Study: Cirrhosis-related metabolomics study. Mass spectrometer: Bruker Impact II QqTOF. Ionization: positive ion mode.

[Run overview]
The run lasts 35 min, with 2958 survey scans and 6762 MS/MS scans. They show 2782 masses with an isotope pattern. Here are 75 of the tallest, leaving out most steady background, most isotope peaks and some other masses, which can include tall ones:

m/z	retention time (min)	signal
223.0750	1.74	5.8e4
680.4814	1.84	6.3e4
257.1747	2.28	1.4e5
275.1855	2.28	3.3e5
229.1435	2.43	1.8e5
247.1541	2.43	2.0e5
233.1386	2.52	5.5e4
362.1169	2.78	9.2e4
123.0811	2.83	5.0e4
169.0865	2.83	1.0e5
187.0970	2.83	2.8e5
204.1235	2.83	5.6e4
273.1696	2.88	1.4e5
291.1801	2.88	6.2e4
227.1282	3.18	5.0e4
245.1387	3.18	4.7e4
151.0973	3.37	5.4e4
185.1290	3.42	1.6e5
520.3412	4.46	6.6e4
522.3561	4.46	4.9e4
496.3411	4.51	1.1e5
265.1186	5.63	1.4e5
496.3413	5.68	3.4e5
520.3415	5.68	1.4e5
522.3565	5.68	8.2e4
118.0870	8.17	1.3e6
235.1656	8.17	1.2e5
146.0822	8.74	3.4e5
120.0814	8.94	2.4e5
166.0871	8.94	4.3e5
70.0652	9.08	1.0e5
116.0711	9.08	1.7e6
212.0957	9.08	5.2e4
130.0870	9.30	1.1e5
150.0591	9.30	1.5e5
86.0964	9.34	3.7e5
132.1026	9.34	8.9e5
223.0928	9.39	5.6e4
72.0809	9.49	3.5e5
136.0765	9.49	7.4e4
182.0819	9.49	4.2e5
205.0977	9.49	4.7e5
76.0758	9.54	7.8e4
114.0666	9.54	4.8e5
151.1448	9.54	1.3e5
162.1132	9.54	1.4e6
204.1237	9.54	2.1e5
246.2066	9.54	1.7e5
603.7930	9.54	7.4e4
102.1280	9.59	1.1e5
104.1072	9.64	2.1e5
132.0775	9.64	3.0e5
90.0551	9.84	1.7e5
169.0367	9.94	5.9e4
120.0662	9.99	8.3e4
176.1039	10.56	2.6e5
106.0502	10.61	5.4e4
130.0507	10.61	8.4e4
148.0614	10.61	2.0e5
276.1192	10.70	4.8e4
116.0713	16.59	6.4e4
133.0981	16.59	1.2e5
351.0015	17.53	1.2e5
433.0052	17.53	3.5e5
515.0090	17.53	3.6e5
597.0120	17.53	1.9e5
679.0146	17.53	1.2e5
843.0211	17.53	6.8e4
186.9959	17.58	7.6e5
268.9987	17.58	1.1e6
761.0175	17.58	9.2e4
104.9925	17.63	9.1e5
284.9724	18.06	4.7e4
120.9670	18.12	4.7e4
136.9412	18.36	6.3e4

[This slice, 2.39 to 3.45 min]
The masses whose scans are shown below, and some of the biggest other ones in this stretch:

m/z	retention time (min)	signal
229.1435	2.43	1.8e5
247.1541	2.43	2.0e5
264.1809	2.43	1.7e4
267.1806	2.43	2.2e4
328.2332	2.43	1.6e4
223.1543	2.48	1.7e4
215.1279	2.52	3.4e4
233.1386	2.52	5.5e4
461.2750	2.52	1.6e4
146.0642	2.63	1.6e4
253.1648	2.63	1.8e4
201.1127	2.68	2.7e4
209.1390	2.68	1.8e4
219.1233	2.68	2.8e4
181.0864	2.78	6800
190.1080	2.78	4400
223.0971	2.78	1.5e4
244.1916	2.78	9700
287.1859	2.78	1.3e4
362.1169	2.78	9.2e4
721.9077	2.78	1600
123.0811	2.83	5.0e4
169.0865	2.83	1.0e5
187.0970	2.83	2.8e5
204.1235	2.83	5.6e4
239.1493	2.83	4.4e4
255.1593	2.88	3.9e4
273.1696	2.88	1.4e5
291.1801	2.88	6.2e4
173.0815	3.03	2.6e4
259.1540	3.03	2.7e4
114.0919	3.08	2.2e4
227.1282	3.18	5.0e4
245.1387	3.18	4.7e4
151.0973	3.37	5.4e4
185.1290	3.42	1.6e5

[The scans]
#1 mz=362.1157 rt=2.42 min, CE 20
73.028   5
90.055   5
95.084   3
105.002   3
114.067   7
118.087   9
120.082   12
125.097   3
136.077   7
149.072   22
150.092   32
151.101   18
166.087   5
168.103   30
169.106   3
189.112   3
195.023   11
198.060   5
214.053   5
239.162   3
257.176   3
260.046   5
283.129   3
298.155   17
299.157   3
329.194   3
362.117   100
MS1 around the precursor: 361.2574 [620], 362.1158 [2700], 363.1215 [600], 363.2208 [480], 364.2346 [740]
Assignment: Best structure, with high confidence: Omeprazole sulfone, COc1ccc2nc(S(=O)(=O)Cc3ncc(C)c(OC)c3C)[nH]c2c1 (C17H19N3O4S, [M+H]+). (p = 0.92). Likely class: Benzimidazoles.
Peaks:
- 362.117 = C17H20N3O4S+ precursor
- 298.155 = C17H20N3O2+ (O2S lost)
- 198.060 = C9H12NO2S+ (C8H8N2O2 lost)
- 168.103 = C9H14NO2+ (C8H6N2O2S lost)
- 166.087 = C9H12NO2+ (C8H8N2O2S lost)
- 150.092 = C9H12NO+
- 149.072 = C8H9N2O+
- 136.077 = C8H10NO+
- 125.097 = C8H13O+
- 120.082 = C8H10N+
- 118.087 = C5H12NO2+
- 114.067 = C4H8N3O+
- 105.002 = C3H5O2S+
- 95.084 = C7H11+
- 90.055 = C3H8NO2+
- 73.028 = C3H5O2+
Possible structures for C17H19N3O4S [M+H]+ (probability):
- Omeprazole sulfone, COc1ccc2nc(S(=O)(=O)Cc3ncc(C)c(OC)c3C)[nH]c2c1: 0.92
- something else: 0.08

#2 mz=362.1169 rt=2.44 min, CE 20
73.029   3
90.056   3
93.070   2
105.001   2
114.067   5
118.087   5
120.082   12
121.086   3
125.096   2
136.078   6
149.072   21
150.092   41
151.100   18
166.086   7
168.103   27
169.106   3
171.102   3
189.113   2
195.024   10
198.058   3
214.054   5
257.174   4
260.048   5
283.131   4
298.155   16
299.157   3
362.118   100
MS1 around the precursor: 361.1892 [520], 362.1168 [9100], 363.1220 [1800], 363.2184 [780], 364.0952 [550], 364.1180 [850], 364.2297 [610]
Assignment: Level 3: C17H19N3O4S | [M+H]+ | Omeprazole sulfone or isomer | COc1ccc2[nH]c(S(=O)(=O)Cc3ncc(C)c(OC)c3C)nc2c1. (Benzimidazoles).
Peaks:
- 362.118 = C17H20N3O4S+ precursor
- 298.155 = C17H20N3O2+ (O2S lost)
- 214.054 = C9H12NO3S+ (C8H8N2O lost)
- 168.103 = C9H14NO2+ (C8H6N2O2S lost)
- 166.086 = C9H12NO2+ (C8H8N2O2S lost)
- 150.092 = C9H12NO+
- 149.072 = C8H9N2O+
- 136.078 = C8H10NO+
- 120.082 = C8H10N+
- 93.070 = C7H9+

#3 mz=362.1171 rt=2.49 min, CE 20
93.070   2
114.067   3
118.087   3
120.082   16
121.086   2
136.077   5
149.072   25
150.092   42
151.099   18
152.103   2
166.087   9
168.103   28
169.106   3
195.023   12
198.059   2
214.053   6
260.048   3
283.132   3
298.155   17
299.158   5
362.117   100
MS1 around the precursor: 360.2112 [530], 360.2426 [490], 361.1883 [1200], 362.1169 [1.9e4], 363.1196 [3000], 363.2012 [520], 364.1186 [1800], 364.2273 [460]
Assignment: [M+H]+ of C17H19N3O4S. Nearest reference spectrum Omeprazole sulfone, C(c1ncc(C)c(OC)c1C)S(=O)(=O)c1nc2cc(OC)ccc2[nH]1; the fit is partial, so an isomer is as likely. Belongs to Organoheterocyclic compounds > Benzimidazoles.
Peaks:
- 362.117 = C17H20N3O4S+ precursor
- 298.155 = C17H20N3O2+ (O2S lost)
- 168.103 = C9H14NO2+ (C8H6N2O2S lost)
- 166.087 = C9H12NO2+ (C8H8N2O2S lost)
- 150.092 = C9H12NO+
- 149.072 = C8H9N2O+
- 136.077 = C8H10NO+
- 120.082 = C8H10N+
- 93.070 = C7H9+

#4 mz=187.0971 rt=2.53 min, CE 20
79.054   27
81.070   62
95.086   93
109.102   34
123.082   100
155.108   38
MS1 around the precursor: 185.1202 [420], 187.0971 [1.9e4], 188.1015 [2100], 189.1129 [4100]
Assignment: Likely formula C9H14O4 ([M+H]+, ion C9H15O4+). (p = 0.95).
Peaks:
- 123.082 = C8H11O+ (CH2O2 + H2O lost)
- 109.102 = C8H13+ (CH2O4 lost)
- 95.086 = C7H11+ (C2H4O4 lost)
- 81.070 = C6H9+ (C3H6O4 lost)
- 79.054 = C6H7+ (C3H8O4 lost)

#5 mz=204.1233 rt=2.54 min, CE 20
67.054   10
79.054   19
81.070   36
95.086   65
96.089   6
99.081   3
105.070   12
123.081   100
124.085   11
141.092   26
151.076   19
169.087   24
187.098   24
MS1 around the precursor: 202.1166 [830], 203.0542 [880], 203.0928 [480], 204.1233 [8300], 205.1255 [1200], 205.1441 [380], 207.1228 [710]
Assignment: Elutes with scan 4, and together they fit one molecule, C9H14O4, as [M+H]+ there and [M+NH4]+ here. So this ion is probably C9H18NO4+.
Peaks:
- 187.098 = C9H15O4+ (NH3 lost)
- 169.087 = C9H13O3+ (H2O + NH3 lost)
- 151.076 = C9H11O2+ (2 H2O + NH3 lost)
- 141.092 = C8H13O2+ (CH5NO2 lost)
- 123.081 = C8H11O+
- 105.070 = C8H9+
- 95.086 = C7H11+ (C2H7NO4 lost)
- 81.070 = C6H9+ (C3H9NO4 lost)
- 79.054 = C6H7+
- 67.054 = C5H7+ (C4H11NO4 lost)

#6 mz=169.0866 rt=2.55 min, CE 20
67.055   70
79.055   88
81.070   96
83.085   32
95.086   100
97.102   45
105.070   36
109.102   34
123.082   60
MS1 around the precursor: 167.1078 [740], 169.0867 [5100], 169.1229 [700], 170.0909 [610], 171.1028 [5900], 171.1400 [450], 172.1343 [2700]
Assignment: The ion is C9H13O3+. (p = 1.00).
Peaks:
- 123.082 = C8H11O+ (CH2O2 lost)
- 105.070 = C8H9+ (CH2O2 + H2O lost)
- 97.102 = C7H13+ (C2O3 lost)
- 95.086 = C7H11+ (C2H2O3 lost)
- 83.085 = C6H11+ (C3H2O3 lost)
- 81.070 = C6H9+ (C3H4O3 lost)
- 79.055 = C6H7+ (C3H6O3 lost)
- 67.055 = C5H7+ (C4H6O3 lost)

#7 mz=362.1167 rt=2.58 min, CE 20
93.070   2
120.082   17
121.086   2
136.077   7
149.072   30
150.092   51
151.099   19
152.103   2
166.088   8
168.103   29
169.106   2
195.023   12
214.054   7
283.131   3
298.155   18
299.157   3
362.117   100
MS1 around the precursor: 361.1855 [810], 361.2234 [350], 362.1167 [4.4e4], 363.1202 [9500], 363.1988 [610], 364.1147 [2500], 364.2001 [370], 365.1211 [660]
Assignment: C17H19N3O4S, [M+H]+: Omeprazole sulfone or an isomer (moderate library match). COc1ccc2[nH]c(S(=O)(=O)Cc3ncc(C)c(OC)c3C)nc2c1. Compound class: Benzimidazoles.
Peaks:
- 362.117 = C17H20N3O4S+ precursor
- 298.155 = C17H20N3O2+ (O2S lost)
- 214.054 = C9H12NO3S+ (C8H8N2O lost)
- 168.103 = C9H14NO2+ (C8H6N2O2S lost)
- 166.088 = C9H12NO2+ (C8H8N2O2S lost)
- 150.092 = C9H12NO+
- 149.072 = C8H9N2O+
- 136.077 = C8H10NO+
- 120.082 = C8H10N+
- 93.070 = C7H9+

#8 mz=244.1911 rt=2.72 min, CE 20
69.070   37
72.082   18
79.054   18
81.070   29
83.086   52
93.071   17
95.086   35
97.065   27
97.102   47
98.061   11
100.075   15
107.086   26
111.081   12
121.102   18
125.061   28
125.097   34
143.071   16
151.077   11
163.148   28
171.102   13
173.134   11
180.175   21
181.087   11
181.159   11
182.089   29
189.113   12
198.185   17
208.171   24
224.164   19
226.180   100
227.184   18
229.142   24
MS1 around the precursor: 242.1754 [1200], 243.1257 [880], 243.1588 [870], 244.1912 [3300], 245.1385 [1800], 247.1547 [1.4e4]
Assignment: Likely formula C13H25NO3 ([M+H]+, ion C13H26NO3+). (p = 0.91).
Peaks:
- 226.180 = C13H24NO2+ (H2O lost)
- 208.171 = C13H22NO+ (2 H2O lost)
- 198.185 = C12H24NO+ (CH2O2 lost)
- 181.159 = C12H21O+ (CH5NO2 lost)
- 180.175 = C12H22N+ (CH2O2 + H2O lost)
- 173.134 = C13H17+
- 171.102 = C9H15O3+ (C4H11N lost)
- 163.148 = C12H19+
- 143.071 = C7H11O3+ (C6H15N lost)
- 125.097 = C8H13O+ (C5H13NO2 lost)
- 125.061 = C7H9O2+
- 121.102 = C9H13+
- 111.081 = C7H11O+ (C6H15NO2 lost)
- 107.086 = C8H11+
- 100.075 = C5H10NO+ (C8H16O2 lost)
- 98.061 = C5H8NO+ (C8H18O2 lost)
- 97.102 = C7H13+ (C6H13NO3 lost)
- 97.065 = C6H9O+ (C7H17NO2 lost)
- 95.086 = C7H11+ (C6H15NO3 lost)
- 93.071 = C7H9+
- 83.086 = C6H11+ (C7H15NO3 lost)
- 81.070 = C6H9+ (C7H17NO3 lost)
- 79.054 = C6H7+
- 72.082 = C4H10N+ (C9H16O3 lost)
- 69.070 = C5H9+ (C8H17NO3 lost)
Possible structures for C13H25NO3 [M+H]+ (probability):
- 13-amino-13-oxotridecanoic acid, NC(=O)CCCCCCCCCCCC(=O)O (in silico): 0.14
- something else: 0.86

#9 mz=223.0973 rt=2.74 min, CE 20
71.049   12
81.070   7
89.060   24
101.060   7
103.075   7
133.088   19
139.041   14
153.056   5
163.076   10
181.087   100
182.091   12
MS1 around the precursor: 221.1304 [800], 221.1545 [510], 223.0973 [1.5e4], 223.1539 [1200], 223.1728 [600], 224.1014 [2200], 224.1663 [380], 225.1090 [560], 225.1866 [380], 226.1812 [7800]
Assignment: The ion is C12H15O4+. (p = 1.00).
Peaks:
- 181.087 = C10H13O3+ (C2H2O lost)
- 163.076 = C10H11O2+ (C2H4O2 lost)
- 153.056 = C8H9O3+ (C4H6O lost)
- 139.041 = C7H7O3+ (C5H8O lost)
- 103.075 = C5H11O2+ (C7H4O2 lost)
- 101.060 = C5H9O2+ (C7H6O2 lost)
- 89.060 = C4H9O2+ (C8H6O2 lost)
- 81.070 = C6H9+ (C6H6O4 lost)
- 71.049 = C4H7O+ (C8H8O3 lost)

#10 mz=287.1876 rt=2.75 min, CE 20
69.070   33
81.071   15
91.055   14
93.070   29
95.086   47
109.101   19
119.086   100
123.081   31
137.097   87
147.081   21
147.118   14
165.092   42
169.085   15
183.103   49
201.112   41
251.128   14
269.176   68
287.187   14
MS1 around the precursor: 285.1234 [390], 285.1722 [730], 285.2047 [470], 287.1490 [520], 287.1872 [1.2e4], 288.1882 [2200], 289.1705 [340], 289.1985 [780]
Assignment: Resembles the [M+H]+ spectrum of Hydroxysebacic acid (O=C(O)CCCCCCC(O)CC(=O)O, m/z 219.1227); the precursor differs by +C5H8. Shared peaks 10, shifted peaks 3. Ion C15H27O5+, neutral C15H26O5. The scaffold is a hypothesis.
Peaks:
- 287.187 = C15H27O5+ precursor
- 269.176 = C15H25O4+ (H2O lost)
- 201.112 = C10H17O4+ (C5H10O lost)
- 183.103 = C10H15O3+ (C5H12O2 lost)
- 169.085 = C9H13O3+ (C6H14O2 lost)
- 147.118 = C11H15+
- 147.081 = C10H11O+
- 137.097 = C9H13O+ (C6H14O4 lost)
- 123.081 = C8H11O+ (C7H16O4 lost)
- 119.086 = C9H11+
- 109.101 = C8H13+ (C7H14O5 lost)
- 95.086 = C7H11+ (C8H16O5 lost)
- 93.070 = C7H9+ (C8H18O5 lost)
- 91.055 = C7H7+

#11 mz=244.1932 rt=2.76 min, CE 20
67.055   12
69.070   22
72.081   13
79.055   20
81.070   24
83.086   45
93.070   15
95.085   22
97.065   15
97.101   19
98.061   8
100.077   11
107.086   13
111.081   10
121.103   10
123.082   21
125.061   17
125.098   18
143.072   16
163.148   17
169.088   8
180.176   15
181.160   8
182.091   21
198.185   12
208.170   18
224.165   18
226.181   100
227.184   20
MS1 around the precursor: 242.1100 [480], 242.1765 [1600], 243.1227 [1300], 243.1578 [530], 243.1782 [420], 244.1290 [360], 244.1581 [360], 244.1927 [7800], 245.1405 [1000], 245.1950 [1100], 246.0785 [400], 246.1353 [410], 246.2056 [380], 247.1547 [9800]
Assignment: Likely formula C13H25NO3 ([M+H]+, ion C13H26NO3+). (p = 0.93). Likely class: Fatty Acyls.
Peaks:
- 226.181 = C13H24NO2+ (H2O lost)
- 208.170 = C13H22NO+ (2 H2O lost)
- 198.185 = C12H24NO+ (CH2O2 lost)
- 181.160 = C12H21O+ (CH5NO2 lost)
- 180.176 = C12H22N+ (CH2O2 + H2O lost)
- 163.148 = C12H19+
- 143.072 = C7H11O3+ (C6H15N lost)
- 125.098 = C8H13O+ (C5H13NO2 lost)
- 125.061 = C7H9O2+
- 123.082 = C8H11O+
- 121.103 = C9H13+
- 111.081 = C7H11O+ (C6H15NO2 lost)
- 107.086 = C8H11+
- 100.077 = C5H10NO+ (C8H16O2 lost)
- 98.061 = C5H8NO+ (C8H18O2 lost)
- 97.101 = C7H13+ (C6H13NO3 lost)
- 97.065 = C6H9O+ (C7H17NO2 lost)
- 95.085 = C7H11+ (C6H15NO3 lost)
- 93.070 = C7H9+
- 83.086 = C6H11+ (C7H15NO3 lost)
- 81.070 = C6H9+ (C7H17NO3 lost)
- 79.055 = C6H7+
- 72.081 = C4H10N+ (C9H16O3 lost)
- 69.070 = C5H9+ (C8H17NO3 lost)
- 67.055 = C5H7+ (C8H19NO3 lost)
Possible structures for C13H25NO3 [M+H]+ (probability):
- 13-amino-13-oxotridecanoic acid, NC(=O)CCCCCCCCCCCC(=O)O (in silico): 0.21
- something else: 0.79

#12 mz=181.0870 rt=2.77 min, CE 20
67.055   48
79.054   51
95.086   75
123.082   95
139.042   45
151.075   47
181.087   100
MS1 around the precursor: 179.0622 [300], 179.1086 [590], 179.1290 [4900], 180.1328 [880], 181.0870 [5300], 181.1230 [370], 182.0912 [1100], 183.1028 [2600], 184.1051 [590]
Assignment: Comes out with scan 9, whose fragments include this mass, so it may be a piece broken off in the ion source. Without that clue: The ion is C10H13O3+. May be an in-source fragment. (p = 0.93).
Peaks:
- 181.087 = C10H13O3+ precursor
- 151.075 = C9H11O2+ (CH2O lost)
- 123.082 = C8H11O+ (C2H2O2 lost)
- 95.086 = C7H11+ (C3H2O3 lost)
- 79.054 = C6H7+ (C4H6O3 lost)
- 67.055 = C5H7+ (C5H6O3 lost)

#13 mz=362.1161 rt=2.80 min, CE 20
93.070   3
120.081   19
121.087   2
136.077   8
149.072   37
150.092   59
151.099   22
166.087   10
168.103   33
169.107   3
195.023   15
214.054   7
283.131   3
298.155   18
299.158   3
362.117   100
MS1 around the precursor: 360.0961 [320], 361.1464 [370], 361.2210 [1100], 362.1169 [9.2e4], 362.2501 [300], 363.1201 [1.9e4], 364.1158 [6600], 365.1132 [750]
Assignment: Tentative: Omeprazole sulfone (C17H19N3O4S, [M+H]+), COc1ccc2[nH]c(S(=O)(=O)Cc3ncc(C)c(OC)c3C)nc2c1, or a close isomer. (Organoheterocyclic compounds > Benzimidazoles).
Peaks:
- 362.117 = C17H20N3O4S+ precursor
- 298.155 = C17H20N3O2+ (O2S lost)
- 214.054 = C9H12NO3S+ (C8H8N2O lost)
- 168.103 = C9H14NO2+ (C8H6N2O2S lost)
- 166.087 = C9H12NO2+ (C8H8N2O2S lost)
- 150.092 = C9H12NO+
- 149.072 = C8H9N2O+
- 136.077 = C8H10NO+
- 120.081 = C8H10N+
- 93.070 = C7H9+

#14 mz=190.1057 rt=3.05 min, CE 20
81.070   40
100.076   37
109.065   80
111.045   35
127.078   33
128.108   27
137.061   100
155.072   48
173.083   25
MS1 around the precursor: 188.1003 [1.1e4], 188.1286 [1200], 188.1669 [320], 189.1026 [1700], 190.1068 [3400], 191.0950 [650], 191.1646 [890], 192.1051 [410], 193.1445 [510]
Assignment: The ion is C8H16NO4+. (p = 1.00).
Peaks:
- 173.083 = C8H13O4+ (NH3 lost)
- 155.072 = C8H11O3+ (H2O + NH3 lost)
- 137.061 = C8H9O2+ (2 H2O + NH3 lost)
- 127.078 = C7H11O2+ (CH5NO2 lost)
- 111.045 = C6H7O2+
- 109.065 = C7H9O+
- 81.070 = C6H9+ (C2H7NO4 lost)

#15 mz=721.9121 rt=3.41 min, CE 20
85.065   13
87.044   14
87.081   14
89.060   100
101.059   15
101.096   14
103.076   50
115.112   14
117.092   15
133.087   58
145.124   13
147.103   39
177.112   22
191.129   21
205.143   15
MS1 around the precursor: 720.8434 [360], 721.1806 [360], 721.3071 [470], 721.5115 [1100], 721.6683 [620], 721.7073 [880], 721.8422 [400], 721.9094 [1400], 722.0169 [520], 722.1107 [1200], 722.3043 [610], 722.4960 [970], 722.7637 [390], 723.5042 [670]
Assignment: Fragments with one fitting formula: 89.060 C4H9O2+, 87.044 C4H7O2+. Commonly read as 89.060 (polyethylene glycol unit), though other structures fit. The spectrum may be mixed.

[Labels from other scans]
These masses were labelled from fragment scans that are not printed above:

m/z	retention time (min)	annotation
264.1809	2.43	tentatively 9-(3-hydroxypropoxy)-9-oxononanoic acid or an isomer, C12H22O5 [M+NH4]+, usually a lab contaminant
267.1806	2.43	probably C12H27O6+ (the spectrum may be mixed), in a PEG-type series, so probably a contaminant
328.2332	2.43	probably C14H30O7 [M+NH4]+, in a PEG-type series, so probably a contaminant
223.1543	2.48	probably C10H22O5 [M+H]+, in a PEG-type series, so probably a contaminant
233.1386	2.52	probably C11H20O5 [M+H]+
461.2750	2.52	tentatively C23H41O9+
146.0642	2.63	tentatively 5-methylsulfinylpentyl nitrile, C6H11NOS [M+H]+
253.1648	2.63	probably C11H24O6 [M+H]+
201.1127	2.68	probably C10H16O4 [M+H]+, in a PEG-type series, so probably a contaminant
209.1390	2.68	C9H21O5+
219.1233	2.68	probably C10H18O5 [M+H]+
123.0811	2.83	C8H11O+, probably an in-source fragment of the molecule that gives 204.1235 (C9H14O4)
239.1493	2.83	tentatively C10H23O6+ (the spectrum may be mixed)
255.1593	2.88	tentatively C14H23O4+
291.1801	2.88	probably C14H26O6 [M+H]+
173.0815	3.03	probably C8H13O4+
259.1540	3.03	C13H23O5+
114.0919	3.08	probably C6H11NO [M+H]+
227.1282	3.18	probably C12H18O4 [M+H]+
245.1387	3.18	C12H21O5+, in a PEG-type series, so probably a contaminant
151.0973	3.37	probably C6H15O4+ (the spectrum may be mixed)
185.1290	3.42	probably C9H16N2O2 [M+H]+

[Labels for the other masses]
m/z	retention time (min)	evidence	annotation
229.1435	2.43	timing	probably [M+H-H2O]+ of the molecule that gives 264.1809 (tentatively 9-(3-hydroxypropoxy)-9-oxononanoic acid or an isomer), usually a lab contaminant
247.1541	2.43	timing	probably [M+H]+ of the molecule that gives 264.1809 (tentatively 9-(3-hydroxypropoxy)-9-oxononanoic acid or an isomer), usually a lab contaminant
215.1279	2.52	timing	probably [M+H-H2O]+ of the molecule that gives 233.1386 (C11H20O5)
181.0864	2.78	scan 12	C10H13O3+
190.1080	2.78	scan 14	C8H16NO4+
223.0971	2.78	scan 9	C12H15O4+
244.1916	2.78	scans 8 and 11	probably C13H25NO3 [M+H]+
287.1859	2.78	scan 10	probably C15H26O5 [M+H]+
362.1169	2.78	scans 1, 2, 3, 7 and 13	Omeprazole sulfone, C17H19N3O4S [M+H]+
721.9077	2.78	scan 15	unassigned
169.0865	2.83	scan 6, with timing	probably [M+H-H2O]+ of the molecule that gives 204.1235 (C9H14O4)
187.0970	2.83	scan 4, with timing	probably [M+H]+ of the molecule that gives 204.1235 (C9H14O4)
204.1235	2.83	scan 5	C9H18NO4+, which with 187.0970, 169.0865 and 123.0811 fits [M+NH4]+ of C9H14O4
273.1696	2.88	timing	probably [M+H-H2O]+ of the molecule that gives 291.1801 (C14H26O6)

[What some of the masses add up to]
- At 2.43 min, 3 masses probably come from one molecule, tentatively 9-(3-hydroxypropoxy)-9-oxononanoic acid or an isomer (C12H22O5), usually a lab contaminant: 264.1809 [M+NH4]+, 247.1541 [M+H]+ and 229.1435 [M+H-H2O]+.
- At 2.52 min, 2 masses probably come from one molecule, C11H20O5: 233.1386 [M+H]+ and 215.1279 [M+H-H2O]+.
- At 2.83 min, 4 masses probably come from one molecule, C9H14O4: 204.1235 [M+NH4]+, 187.0970 [M+H]+, 169.0865 [M+H-H2O]+ and 123.0811 fragment.
- At 2.88 min, 2 masses probably come from one molecule, C14H26O6: 291.1801 [M+H]+ and 273.1696 [M+H-H2O]+.